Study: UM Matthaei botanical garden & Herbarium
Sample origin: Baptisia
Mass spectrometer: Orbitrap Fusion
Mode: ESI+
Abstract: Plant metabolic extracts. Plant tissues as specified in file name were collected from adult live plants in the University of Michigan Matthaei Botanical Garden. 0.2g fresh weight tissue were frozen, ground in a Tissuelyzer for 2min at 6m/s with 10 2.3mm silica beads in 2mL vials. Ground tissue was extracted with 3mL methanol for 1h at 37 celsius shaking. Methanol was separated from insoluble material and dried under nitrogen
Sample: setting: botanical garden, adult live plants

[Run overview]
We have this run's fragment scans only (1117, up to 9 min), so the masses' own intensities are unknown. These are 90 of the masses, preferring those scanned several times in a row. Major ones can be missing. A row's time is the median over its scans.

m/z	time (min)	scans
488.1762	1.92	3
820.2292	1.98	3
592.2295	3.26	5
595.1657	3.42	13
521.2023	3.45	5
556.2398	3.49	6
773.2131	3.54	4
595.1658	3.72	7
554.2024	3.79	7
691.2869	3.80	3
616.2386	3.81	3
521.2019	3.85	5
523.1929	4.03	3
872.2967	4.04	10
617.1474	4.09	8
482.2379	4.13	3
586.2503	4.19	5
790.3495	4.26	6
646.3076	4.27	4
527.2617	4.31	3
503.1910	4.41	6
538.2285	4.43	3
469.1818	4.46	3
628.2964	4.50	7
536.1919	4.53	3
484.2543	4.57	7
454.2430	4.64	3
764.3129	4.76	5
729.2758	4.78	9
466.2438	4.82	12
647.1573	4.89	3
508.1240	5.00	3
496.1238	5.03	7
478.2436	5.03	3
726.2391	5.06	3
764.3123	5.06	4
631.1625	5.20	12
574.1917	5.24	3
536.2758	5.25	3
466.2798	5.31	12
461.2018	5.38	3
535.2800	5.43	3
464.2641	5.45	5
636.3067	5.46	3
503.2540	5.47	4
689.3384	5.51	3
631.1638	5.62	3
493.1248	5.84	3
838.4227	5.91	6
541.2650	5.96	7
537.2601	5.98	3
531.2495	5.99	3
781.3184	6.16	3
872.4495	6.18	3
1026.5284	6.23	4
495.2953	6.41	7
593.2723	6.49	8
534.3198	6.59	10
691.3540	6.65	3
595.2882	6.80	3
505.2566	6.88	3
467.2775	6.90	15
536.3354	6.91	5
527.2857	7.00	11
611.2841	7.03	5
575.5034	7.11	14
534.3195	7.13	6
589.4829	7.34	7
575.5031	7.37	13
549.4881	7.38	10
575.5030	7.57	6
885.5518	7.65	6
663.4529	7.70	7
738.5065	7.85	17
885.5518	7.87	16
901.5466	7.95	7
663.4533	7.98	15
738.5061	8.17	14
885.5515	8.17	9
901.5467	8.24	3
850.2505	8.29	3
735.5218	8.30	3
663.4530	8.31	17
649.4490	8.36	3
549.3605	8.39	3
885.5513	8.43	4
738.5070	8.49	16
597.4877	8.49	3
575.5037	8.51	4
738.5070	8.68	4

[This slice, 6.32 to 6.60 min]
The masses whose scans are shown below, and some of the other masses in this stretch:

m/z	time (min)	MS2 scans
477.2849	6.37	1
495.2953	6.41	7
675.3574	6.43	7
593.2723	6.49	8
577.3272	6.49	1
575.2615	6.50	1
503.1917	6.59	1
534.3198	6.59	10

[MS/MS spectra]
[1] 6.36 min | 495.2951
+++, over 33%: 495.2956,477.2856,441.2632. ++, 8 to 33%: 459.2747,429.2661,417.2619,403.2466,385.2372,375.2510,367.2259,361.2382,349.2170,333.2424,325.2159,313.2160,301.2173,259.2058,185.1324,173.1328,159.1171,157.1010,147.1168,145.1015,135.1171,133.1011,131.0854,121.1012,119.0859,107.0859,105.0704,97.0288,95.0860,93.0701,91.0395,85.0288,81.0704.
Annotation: Tentative composition C27H43O8+. Confidence 0.81.
Peaks: 81.0704 = C6H9+; 85.0288 = C4H5O2+; 91.0395 = C3H7O3+; 93.0701 = C7H9+; 95.0860 = C7H11+; 97.0288 = C5H5O2+; 105.0704 = C8H9+; 107.0859 = C8H11+; 119.0859 = C9H11+; 121.1012 = C9H13+; 131.0854 = C10H11+; 133.1011 = C10H13+; 135.1171 = C10H15+; 145.1015 = C11H13+; 147.1168 = C11H15+; 157.1010 = C12H13+; 159.1171 = C12H15+; 173.1328 = C13H17+; 185.1324 = C14H17+; 259.2058 = C18H27O+; 301.2173 = C20H29O2+ (C7H14O6 lost); 313.2160 = C21H29O2+ (C6H14O6 lost); 333.2424 = C21H33O3+ (C6H10O5 lost); 349.2170 = C24H29O2+; 361.2382 = C22H33O4+ (C5H10O4 lost); 367.2259 = C24H31O3+; 385.2372 = C24H33O4+; 403.2466 = C24H35O5+ (C3H8O3 lost); 441.2632 = C27H37O5+ (3 H2O lost); 459.2747 = C27H39O6+ (2 H2O lost); 477.2856 = C27H41O7+ (H2O lost); 495.2956 = precursor

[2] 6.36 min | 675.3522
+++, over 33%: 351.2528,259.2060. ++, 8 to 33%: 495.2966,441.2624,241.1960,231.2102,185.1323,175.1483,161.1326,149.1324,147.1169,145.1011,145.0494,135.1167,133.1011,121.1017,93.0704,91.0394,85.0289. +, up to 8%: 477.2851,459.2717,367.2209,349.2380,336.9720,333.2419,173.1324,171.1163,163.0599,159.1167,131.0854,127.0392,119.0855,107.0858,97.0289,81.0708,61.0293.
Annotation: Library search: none. Ranked ion formulas (unconfirmed): C40H51O9+ 0.65. Top candidate: [M+H]+ of C40H50O9. If C40H51O9+: fragments: 495.2966 C27H43O8+, 477.2851 C27H41O7+, 441.2624 C27H37O5+, 351.2528 C21H35O4+, 349.2380 C21H33O4+, 333.2419 C21H33O3+, 259.2060 C18H27O+, 241.1960 C18H25+, 231.2102 C17H27+, 185.1323 C14H17+, 175.1483 C13H19+, 173.1324 C13H17+, 171.1163 C13H15+, 163.0599 C6H11O5+, 161.1326 C12H17+, 159.1167 C12H15+, 149.1324 C11H17+, 147.1169 C11H15+, 145.1011 C11H13+, 145.0494 C6H9O4+, 135.1167 C10H15+, 133.1011 C10H13+, 131.0854 C10H11+, 127.0392 C6H7O3+, 121.1017 C9H13+, 119.0855 C9H11+, 107.0858 C8H11+, 97.0289 C5H5O2+, 93.0704 C7H9+, 91.0394 C3H7O3+, 85.0289 C4H5O2+, 81.0708 C6H9+, 61.0293 C2H5O2+.

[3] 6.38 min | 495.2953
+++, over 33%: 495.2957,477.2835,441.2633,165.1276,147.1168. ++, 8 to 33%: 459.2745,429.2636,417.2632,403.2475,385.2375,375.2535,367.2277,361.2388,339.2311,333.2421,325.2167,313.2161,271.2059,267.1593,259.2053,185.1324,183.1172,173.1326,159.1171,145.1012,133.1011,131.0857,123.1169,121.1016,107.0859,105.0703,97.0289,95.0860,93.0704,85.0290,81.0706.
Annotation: Tentative composition C27H43O8+. Confidence 0.81.
Peaks: 81.0706 = C6H9+; 85.0290 = C4H5O2+; 93.0704 = C7H9+; 95.0860 = C7H11+; 97.0289 = C5H5O2+; 105.0703 = C8H9+; 107.0859 = C8H11+; 121.1016 = C9H13+; 123.1169 = C9H15+; 131.0857 = C10H11+; 133.1011 = C10H13+; 145.1012 = C11H13+; 147.1168 = C11H15+; 159.1171 = C12H15+; 165.1276 = C11H17O+; 173.1326 = C13H17+; 183.1172 = C14H15+; 185.1324 = C14H17+; 259.2053 = C18H27O+; 267.1593 = C15H23O4+; 271.2059 = C19H27O+; 313.2161 = C21H29O2+ (C6H14O6 lost); 333.2421 = C21H33O3+ (C6H10O5 lost); 361.2388 = C22H33O4+ (C5H10O4 lost); 367.2277 = C24H31O3+; 375.2535 = C23H35O4+ (C4H8O4 lost); 385.2375 = C24H33O4+; 403.2475 = C24H35O5+ (C3H8O3 lost); 417.2632 = C25H37O5+ (C2H6O3 lost); 429.2636 = C26H37O5+; 441.2633 = C27H37O5+ (3 H2O lost); 459.2745 = C27H39O6+ (2 H2O lost); 477.2835 = C27H41O7+ (H2O lost); 495.2957 = precursor

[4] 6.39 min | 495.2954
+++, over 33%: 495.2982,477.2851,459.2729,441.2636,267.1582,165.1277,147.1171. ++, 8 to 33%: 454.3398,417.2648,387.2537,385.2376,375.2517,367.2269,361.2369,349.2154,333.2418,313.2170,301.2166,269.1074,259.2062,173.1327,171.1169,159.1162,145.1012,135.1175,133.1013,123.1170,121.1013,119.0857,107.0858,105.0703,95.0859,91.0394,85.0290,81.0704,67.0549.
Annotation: Tentative composition C27H43O8+. Confidence 0.81.
Peaks: 67.0549 = C5H7+; 81.0704 = C6H9+; 85.0290 = C4H5O2+; 91.0394 = C3H7O3+; 95.0859 = C7H11+; 105.0703 = C8H9+; 107.0858 = C8H11+; 119.0857 = C9H11+; 121.1013 = C9H13+; 123.1170 = C9H15+; 133.1013 = C10H13+; 135.1175 = C10H15+; 145.1012 = C11H13+; 147.1171 = C11H15+; 159.1162 = C12H15+; 165.1277 = C11H17O+; 171.1169 = C13H15+; 173.1327 = C13H17+; 259.2062 = C18H27O+; 301.2166 = C20H29O2+ (C7H14O6 lost); 313.2170 = C21H29O2+ (C6H14O6 lost); 333.2418 = C21H33O3+ (C6H10O5 lost); 349.2154 = C24H29O2+; 361.2369 = C22H33O4+ (C5H10O4 lost); 367.2269 = C24H31O3+; 385.2376 = C24H33O4+; 387.2537 = C24H35O4+ (C3H8O4 lost); 417.2648 = C25H37O5+ (C2H6O3 lost); 441.2636 = C27H37O5+ (3 H2O lost); 459.2729 = C27H39O6+ (2 H2O lost); 477.2851 = C27H41O7+ (H2O lost); 495.2982 = precursor

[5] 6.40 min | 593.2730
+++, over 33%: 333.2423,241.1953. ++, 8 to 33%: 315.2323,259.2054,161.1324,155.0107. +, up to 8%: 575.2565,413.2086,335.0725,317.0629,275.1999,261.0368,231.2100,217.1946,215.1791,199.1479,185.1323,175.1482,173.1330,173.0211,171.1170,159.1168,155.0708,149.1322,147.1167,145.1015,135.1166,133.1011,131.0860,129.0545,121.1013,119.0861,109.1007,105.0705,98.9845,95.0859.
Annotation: Probably LPI 18:4, C27H45O12P, as [M+H]+. Confidence 0.83.
Peaks: 119.0861 = C9H11+; 121.1013 = C9H13+; 133.1011 = C10H13+; 135.1166 = C10H15+; 147.1167 = C11H15+; 149.1322 = C11H17+; 155.0107 = C3H8O5P+; 159.1168 = C12H15+; 161.1324 = C12H17+; 173.1330 = C13H17+; 175.1482 = C13H19+; 217.1946 = C16H25+; 241.1953 = C18H25+; 259.2054 = C18H27O+; 261.0368 = C6H14O9P+; 315.2323 = C21H31O2+; 333.2423 = C21H33O3+; 413.2086 = C21H34O6P+ (C6H12O6 lost)

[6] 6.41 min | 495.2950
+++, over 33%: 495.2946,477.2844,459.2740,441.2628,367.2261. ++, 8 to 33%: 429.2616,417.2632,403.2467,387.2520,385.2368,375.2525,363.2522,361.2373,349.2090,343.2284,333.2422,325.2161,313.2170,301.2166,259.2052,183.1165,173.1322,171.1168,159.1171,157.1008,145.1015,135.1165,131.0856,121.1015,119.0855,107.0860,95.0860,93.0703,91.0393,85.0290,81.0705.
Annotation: Tentative composition C27H43O8+. Confidence 0.81.
Peaks: 81.0705 = C6H9+; 85.0290 = C4H5O2+; 91.0393 = C3H7O3+; 93.0703 = C7H9+; 95.0860 = C7H11+; 107.0860 = C8H11+; 119.0855 = C9H11+; 121.1015 = C9H13+; 131.0856 = C10H11+; 135.1165 = C10H15+; 145.1015 = C11H13+; 157.1008 = C12H13+; 159.1171 = C12H15+; 171.1168 = C13H15+; 173.1322 = C13H17+; 183.1165 = C14H15+; 259.2052 = C18H27O+; 301.2166 = C20H29O2+ (C7H14O6 lost); 313.2170 = C21H29O2+ (C6H14O6 lost); 333.2422 = C21H33O3+ (C6H10O5 lost); 361.2373 = C22H33O4+ (C5H10O4 lost); 363.2522 = C22H35O4+ (C5H8O4 lost); 367.2261 = C24H31O3+; 375.2525 = C23H35O4+ (C4H8O4 lost); 385.2368 = C24H33O4+; 387.2520 = C24H35O4+ (C3H8O4 lost); 403.2467 = C24H35O5+ (C3H8O3 lost); 417.2632 = C25H37O5+ (C2H6O3 lost); 441.2628 = C27H37O5+ (3 H2O lost); 459.2740 = C27H39O6+ (2 H2O lost); 477.2844 = C27H41O7+ (H2O lost); 495.2946 = precursor

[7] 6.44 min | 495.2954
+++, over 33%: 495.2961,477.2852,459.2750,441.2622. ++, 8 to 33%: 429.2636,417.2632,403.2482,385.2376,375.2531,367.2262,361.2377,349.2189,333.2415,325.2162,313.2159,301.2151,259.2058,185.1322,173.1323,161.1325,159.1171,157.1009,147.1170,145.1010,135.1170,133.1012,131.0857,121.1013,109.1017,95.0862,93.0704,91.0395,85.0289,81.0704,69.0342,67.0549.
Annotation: Tentative composition C27H43O8+. Confidence 0.81.
Peaks: 67.0549 = C5H7+; 69.0342 = C4H5O+; 81.0704 = C6H9+; 85.0289 = C4H5O2+; 91.0395 = C3H7O3+; 93.0704 = C7H9+; 95.0862 = C7H11+; 109.1017 = C8H13+; 121.1013 = C9H13+; 131.0857 = C10H11+; 133.1012 = C10H13+; 135.1170 = C10H15+; 145.1010 = C11H13+; 147.1170 = C11H15+; 157.1009 = C12H13+; 159.1171 = C12H15+; 161.1325 = C12H17+; 173.1323 = C13H17+; 185.1322 = C14H17+; 259.2058 = C18H27O+; 313.2159 = C21H29O2+ (C6H14O6 lost); 333.2415 = C21H33O3+ (C6H10O5 lost); 361.2377 = C22H33O4+ (C5H10O4 lost); 367.2262 = C24H31O3+; 375.2531 = C23H35O4+ (C4H8O4 lost); 385.2376 = C24H33O4+; 403.2482 = C24H35O5+ (C3H8O3 lost); 417.2632 = C25H37O5+ (C2H6O3 lost); 429.2636 = C26H37O5+; 441.2622 = C27H37O5+ (3 H2O lost); 459.2750 = C27H39O6+ (2 H2O lost); 477.2852 = C27H41O7+ (H2O lost); 495.2961 = precursor

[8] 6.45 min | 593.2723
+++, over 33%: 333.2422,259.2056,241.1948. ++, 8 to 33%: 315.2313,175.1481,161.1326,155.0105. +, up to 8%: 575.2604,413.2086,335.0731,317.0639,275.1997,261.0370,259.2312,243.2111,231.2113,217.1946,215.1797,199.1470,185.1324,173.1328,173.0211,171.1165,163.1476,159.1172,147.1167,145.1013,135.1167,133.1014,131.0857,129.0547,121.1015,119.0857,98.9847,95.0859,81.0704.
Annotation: Probably LPI 18:4, C27H45O12P, as [M+H]+. Confidence 0.83.
Peaks: 81.0704 = C6H9+; 98.9847 = H4O4P+; 121.1015 = C9H13+; 129.0547 = C6H9O3+; 131.0857 = C10H11+; 135.1167 = C10H15+; 145.1013 = C11H13+; 147.1167 = C11H15+; 155.0105 = C3H8O5P+; 161.1326 = C12H17+; 173.0211 = C3H10O6P+; 173.1328 = C13H17+; 175.1481 = C13H19+; 217.1946 = C16H25+; 241.1948 = C18H25+; 259.2056 = C18H27O+; 261.0370 = C6H14O9P+; 315.2313 = C21H31O2+; 317.0639 = C9H18O10P+; 333.2422 = C21H33O3+; 335.0731 = C9H20O11P+; 413.2086 = C21H34O6P+ (C6H12O6 lost); 575.2604 = C27H44O11P+ (H2O lost)

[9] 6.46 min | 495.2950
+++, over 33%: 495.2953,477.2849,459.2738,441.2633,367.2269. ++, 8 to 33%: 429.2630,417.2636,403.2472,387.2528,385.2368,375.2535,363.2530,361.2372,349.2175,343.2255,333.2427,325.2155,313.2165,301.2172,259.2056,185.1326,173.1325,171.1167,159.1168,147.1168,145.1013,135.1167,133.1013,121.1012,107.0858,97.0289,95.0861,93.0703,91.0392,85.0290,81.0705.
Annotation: Tentative composition C27H43O8+. Confidence 0.81.
Peaks: 81.0705 = C6H9+; 85.0290 = C4H5O2+; 91.0392 = C3H7O3+; 93.0703 = C7H9+; 95.0861 = C7H11+; 97.0289 = C5H5O2+; 107.0858 = C8H11+; 121.1012 = C9H13+; 133.1013 = C10H13+; 135.1167 = C10H15+; 145.1013 = C11H13+; 147.1168 = C11H15+; 159.1168 = C12H15+; 171.1167 = C13H15+; 173.1325 = C13H17+; 185.1326 = C14H17+; 259.2056 = C18H27O+; 301.2172 = C20H29O2+ (C7H14O6 lost); 313.2165 = C21H29O2+ (C6H14O6 lost); 333.2427 = C21H33O3+ (C6H10O5 lost); 349.2175 = C24H29O2+; 361.2372 = C22H33O4+ (C5H10O4 lost); 363.2530 = C22H35O4+ (C5H8O4 lost); 367.2269 = C24H31O3+; 375.2535 = C23H35O4+ (C4H8O4 lost); 385.2368 = C24H33O4+; 387.2528 = C24H35O4+ (C3H8O4 lost); 403.2472 = C24H35O5+ (C3H8O3 lost); 417.2636 = C25H37O5+ (C2H6O3 lost); 429.2630 = C26H37O5+; 441.2633 = C27H37O5+ (3 H2O lost); 459.2738 = C27H39O6+ (2 H2O lost); 477.2849 = C27H41O7+ (H2O lost); 495.2953 = precursor

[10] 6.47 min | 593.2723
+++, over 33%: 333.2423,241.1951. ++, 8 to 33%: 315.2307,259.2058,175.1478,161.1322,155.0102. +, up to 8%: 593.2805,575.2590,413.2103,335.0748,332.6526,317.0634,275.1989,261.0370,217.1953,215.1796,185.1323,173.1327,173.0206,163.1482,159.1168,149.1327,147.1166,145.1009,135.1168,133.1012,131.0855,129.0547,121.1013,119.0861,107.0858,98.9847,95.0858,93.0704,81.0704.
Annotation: Probably LPI 18:4, C27H45O12P, as [M+H]+. Confidence 0.83.
Peaks: 98.9847 = H4O4P+; 107.0858 = C8H11+; 119.0861 = C9H11+; 121.1013 = C9H13+; 131.0855 = C10H11+; 135.1168 = C10H15+; 145.1009 = C11H13+; 147.1166 = C11H15+; 155.0102 = C3H8O5P+; 159.1168 = C12H15+; 161.1322 = C12H17+; 173.0206 = C3H10O6P+; 173.1327 = C13H17+; 175.1478 = C13H19+; 217.1953 = C16H25+; 241.1951 = C18H25+; 259.2058 = C18H27O+; 261.0370 = C6H14O9P+; 317.0634 = C9H18O10P+; 333.2423 = C21H33O3+; 335.0748 = C9H20O11P+

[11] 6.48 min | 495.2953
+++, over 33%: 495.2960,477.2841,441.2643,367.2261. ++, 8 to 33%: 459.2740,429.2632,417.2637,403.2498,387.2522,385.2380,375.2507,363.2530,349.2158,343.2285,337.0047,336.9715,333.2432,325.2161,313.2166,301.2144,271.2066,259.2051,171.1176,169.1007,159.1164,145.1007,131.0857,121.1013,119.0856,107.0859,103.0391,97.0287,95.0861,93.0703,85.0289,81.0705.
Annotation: Tentative composition C27H43O8+. Confidence 0.81.
Peaks: 81.0705 = C6H9+; 85.0289 = C4H5O2+; 93.0703 = C7H9+; 95.0861 = C7H11+; 97.0287 = C5H5O2+; 103.0391 = C4H7O3+; 107.0859 = C8H11+; 119.0856 = C9H11+; 121.1013 = C9H13+; 131.0857 = C10H11+; 145.1007 = C11H13+; 159.1164 = C12H15+; 169.1007 = C13H13+; 171.1176 = C13H15+; 259.2051 = C18H27O+; 271.2066 = C19H27O+; 313.2166 = C21H29O2+ (C6H14O6 lost); 333.2432 = C21H33O3+ (C6H10O5 lost); 349.2158 = C24H29O2+; 363.2530 = C22H35O4+ (C5H8O4 lost); 367.2261 = C24H31O3+; 385.2380 = C24H33O4+; 387.2522 = C24H35O4+ (C3H8O4 lost); 417.2637 = C25H37O5+ (C2H6O3 lost); 429.2632 = C26H37O5+; 441.2643 = C27H37O5+ (3 H2O lost); 459.2740 = C27H39O6+ (2 H2O lost); 477.2841 = C27H41O7+ (H2O lost); 495.2960 = precursor

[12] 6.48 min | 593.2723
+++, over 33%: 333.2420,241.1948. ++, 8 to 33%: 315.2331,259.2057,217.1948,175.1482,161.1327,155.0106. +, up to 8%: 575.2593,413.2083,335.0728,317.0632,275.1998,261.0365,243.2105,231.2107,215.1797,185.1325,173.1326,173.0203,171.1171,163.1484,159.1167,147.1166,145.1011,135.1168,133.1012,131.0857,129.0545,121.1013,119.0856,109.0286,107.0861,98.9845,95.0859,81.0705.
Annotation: Probably LPI 18:4, C27H45O12P, as [M+H]+. Confidence 0.83.
Peaks: 98.9845 = H4O4P+; 119.0856 = C9H11+; 121.1013 = C9H13+; 131.0857 = C10H11+; 133.1012 = C10H13+; 135.1168 = C10H15+; 147.1166 = C11H15+; 155.0106 = C3H8O5P+; 159.1167 = C12H15+; 161.1327 = C12H17+; 163.1484 = C12H19+; 173.0203 = C3H10O6P+; 173.1326 = C13H17+; 175.1482 = C13H19+; 185.1325 = C14H17+; 217.1948 = C16H25+; 241.1948 = C18H25+; 243.2105 = C18H27+; 259.2057 = C18H27O+; 261.0365 = C6H14O9P+; 315.2331 = C21H31O2+; 317.0632 = C9H18O10P+; 333.2420 = C21H33O3+; 335.0728 = C9H20O11P+; 413.2083 = C21H34O6P+ (C6H12O6 lost)

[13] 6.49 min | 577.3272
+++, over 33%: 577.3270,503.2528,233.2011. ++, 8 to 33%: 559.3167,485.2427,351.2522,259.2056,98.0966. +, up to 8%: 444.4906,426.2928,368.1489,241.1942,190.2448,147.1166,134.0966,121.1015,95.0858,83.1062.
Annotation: Precursor ion composition C34H45N2O6+; no structure assigned.
Peaks: 95.0858 = C7H11+; 98.0966 = C6H12N+; 121.1015 = C9H13+; 134.0966 = C9H12N+; 147.1166 = C11H15+; 233.2011 = C15H25N2+; 241.1942 = C18H25+; 259.2056 = C18H27O+; 351.2522 = C21H35O4+; 368.1489 = C21H22NO5+; 503.2528 = C30H35N2O5+ (C4H10O lost); 559.3167 = C34H43N2O5+ (H2O lost); 577.3270 = precursor

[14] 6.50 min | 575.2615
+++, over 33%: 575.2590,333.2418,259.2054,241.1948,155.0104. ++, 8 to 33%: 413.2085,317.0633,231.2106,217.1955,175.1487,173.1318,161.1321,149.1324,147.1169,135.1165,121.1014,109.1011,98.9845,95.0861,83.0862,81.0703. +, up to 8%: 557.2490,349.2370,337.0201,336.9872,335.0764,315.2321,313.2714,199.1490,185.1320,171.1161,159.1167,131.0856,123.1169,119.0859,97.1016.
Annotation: Appears at about the same time as scan 5, and the two masses fit one molecule, C27H45O12P, as [M+H]+ there and [M+H-H2O]+ here. Probably LPI 18:4, C27H45O12P, as [M+H-H2O]+. Confidence 0.82.
Peaks: 81.0703 = C6H9+; 83.0862 = C6H11+; 95.0861 = C7H11+; 97.1016 = C7H13+; 98.9845 = H4O4P+; 109.1011 = C8H13+; 119.0859 = C9H11+; 121.1014 = C9H13+; 123.1169 = C9H15+; 131.0856 = C10H11+; 135.1165 = C10H15+; 147.1169 = C11H15+; 149.1324 = C11H17+; 155.0104 = C3H8O5P+; 159.1167 = C12H15+; 161.1321 = C12H17+; 171.1161 = C13H15+; 173.1318 = C13H17+; 175.1487 = C13H19+; 185.1320 = C14H17+; 199.1490 = C15H19+; 217.1955 = C16H25+; 231.2106 = C17H27+; 241.1948 = C18H25+; 259.2054 = C18H27O+; 315.2321 = C21H31O2+; 317.0633 = C9H18O10P+; 333.2418 = C21H33O3+; 349.2370 = C21H33O4+; 413.2085 = C21H34O6P+ (C6H10O5 lost); 575.2590 = precursor

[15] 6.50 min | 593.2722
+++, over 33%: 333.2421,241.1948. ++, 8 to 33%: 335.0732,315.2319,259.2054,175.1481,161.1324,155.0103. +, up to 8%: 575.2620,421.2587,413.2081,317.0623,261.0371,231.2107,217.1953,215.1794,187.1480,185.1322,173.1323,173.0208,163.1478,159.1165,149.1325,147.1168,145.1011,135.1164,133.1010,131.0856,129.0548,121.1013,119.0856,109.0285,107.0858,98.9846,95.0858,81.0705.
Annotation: Probably LPI 18:4, C27H45O12P, as [M+H]+. Confidence 0.83.
Peaks: 98.9846 = H4O4P+; 133.1010 = C10H13+; 147.1168 = C11H15+; 155.0103 = C3H8O5P+; 159.1165 = C12H15+; 161.1324 = C12H17+; 173.0208 = C3H10O6P+; 173.1323 = C13H17+; 175.1481 = C13H19+; 217.1953 = C16H25+; 231.2107 = C17H27+; 241.1948 = C18H25+; 259.2054 = C18H27O+; 261.0371 = C6H14O9P+; 315.2319 = C21H31O2+; 317.0623 = C9H18O10P+; 333.2421 = C21H33O3+; 335.0732 = C9H20O11P+; 413.2081 = C21H34O6P+ (C6H12O6 lost); 575.2620 = C27H44O11P+ (H2O lost)

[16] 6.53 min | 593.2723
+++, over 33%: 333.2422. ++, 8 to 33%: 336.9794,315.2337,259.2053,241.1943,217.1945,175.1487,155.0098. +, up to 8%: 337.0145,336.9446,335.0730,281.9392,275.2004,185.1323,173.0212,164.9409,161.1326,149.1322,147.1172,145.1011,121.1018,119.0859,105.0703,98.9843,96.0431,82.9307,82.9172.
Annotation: Probably LPI 18:4, C27H45O12P, as [M+H]+. Confidence 0.81.
Peaks: 98.9843 = H4O4P+; 105.0703 = C8H9+; 119.0859 = C9H11+; 121.1018 = C9H13+; 145.1011 = C11H13+; 147.1172 = C11H15+; 149.1322 = C11H17+; 155.0098 = C3H8O5P+; 161.1326 = C12H17+; 173.0212 = C3H10O6P+; 175.1487 = C13H19+; 185.1323 = C14H17+; 217.1945 = C16H25+; 241.1943 = C18H25+; 259.2053 = C18H27O+; 275.2004 = C18H27O2+; 333.2422 = C21H33O3+; 335.0730 = C9H20O11P+

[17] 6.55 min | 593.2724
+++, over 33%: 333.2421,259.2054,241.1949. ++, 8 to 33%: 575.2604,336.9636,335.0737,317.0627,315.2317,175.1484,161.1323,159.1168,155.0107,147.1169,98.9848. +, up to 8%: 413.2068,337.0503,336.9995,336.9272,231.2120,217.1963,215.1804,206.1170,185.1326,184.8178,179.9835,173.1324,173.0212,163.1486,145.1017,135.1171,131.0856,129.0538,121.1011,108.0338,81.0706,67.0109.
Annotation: Probably LPI 18:4, C27H45O12P, as [M+H]+. Confidence 0.82.
Peaks: 81.0706 = C6H9+; 98.9848 = H4O4P+; 121.1011 = C9H13+; 129.0538 = C6H9O3+; 131.0856 = C10H11+; 135.1171 = C10H15+; 145.1017 = C11H13+; 147.1169 = C11H15+; 155.0107 = C3H8O5P+; 159.1168 = C12H15+; 161.1323 = C12H17+; 163.1486 = C12H19+; 173.0212 = C3H10O6P+; 173.1324 = C13H17+; 175.1484 = C13H19+; 185.1326 = C14H17+; 215.1804 = C16H23+; 241.1949 = C18H25+; 259.2054 = C18H27O+; 315.2317 = C21H31O2+; 317.0627 = C9H18O10P+; 333.2421 = C21H33O3+; 335.0737 = C9H20O11P+; 575.2604 = C27H44O11P+ (H2O lost)

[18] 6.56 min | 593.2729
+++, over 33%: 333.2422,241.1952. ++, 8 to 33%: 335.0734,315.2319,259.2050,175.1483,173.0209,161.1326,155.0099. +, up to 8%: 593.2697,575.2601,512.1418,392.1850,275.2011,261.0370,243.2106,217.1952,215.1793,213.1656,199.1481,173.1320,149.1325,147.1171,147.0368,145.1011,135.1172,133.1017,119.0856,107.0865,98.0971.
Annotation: Probably LPI 18:4, C27H45O12P, as [M+H]+. Confidence 0.82.
Peaks: 107.0865 = C8H11+; 119.0856 = C9H11+; 133.1017 = C10H13+; 135.1172 = C10H15+; 145.1011 = C11H13+; 147.1171 = C11H15+; 149.1325 = C11H17+; 155.0099 = C3H8O5P+; 161.1326 = C12H17+; 173.0209 = C3H10O6P+; 173.1320 = C13H17+; 175.1483 = C13H19+; 199.1481 = C15H19+; 215.1793 = C16H23+; 217.1952 = C16H25+; 241.1952 = C18H25+; 243.2106 = C18H27+; 259.2050 = C18H27O+; 261.0370 = C6H14O9P+; 275.2011 = C18H27O2+; 315.2319 = C21H31O2+; 333.2422 = C21H33O3+; 335.0734 = C9H20O11P+; 575.2601 = C27H44O11P+ (H2O lost); 593.2697 = precursor

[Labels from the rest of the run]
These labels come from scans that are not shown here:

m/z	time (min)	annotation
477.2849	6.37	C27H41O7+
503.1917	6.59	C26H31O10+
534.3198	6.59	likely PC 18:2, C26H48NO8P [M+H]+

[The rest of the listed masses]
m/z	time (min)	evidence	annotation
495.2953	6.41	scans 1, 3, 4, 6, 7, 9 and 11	tentatively C27H43O8+
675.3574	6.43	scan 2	unknown
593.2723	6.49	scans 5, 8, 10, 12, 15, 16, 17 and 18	likely LPI 18:4, C27H45O12P [M+H]+
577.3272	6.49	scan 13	C34H45N2O6+
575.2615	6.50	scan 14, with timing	probably [M+H-H2O]+ of the molecule that gives 593.2723 (likely LPI 18:4)

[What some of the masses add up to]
- At 6.49 min, 2 masses probably come from one molecule, likely LPI 18:4 (C27H45O12P): 593.2723 [M+H]+ and 575.2615 [M+H-H2O]+.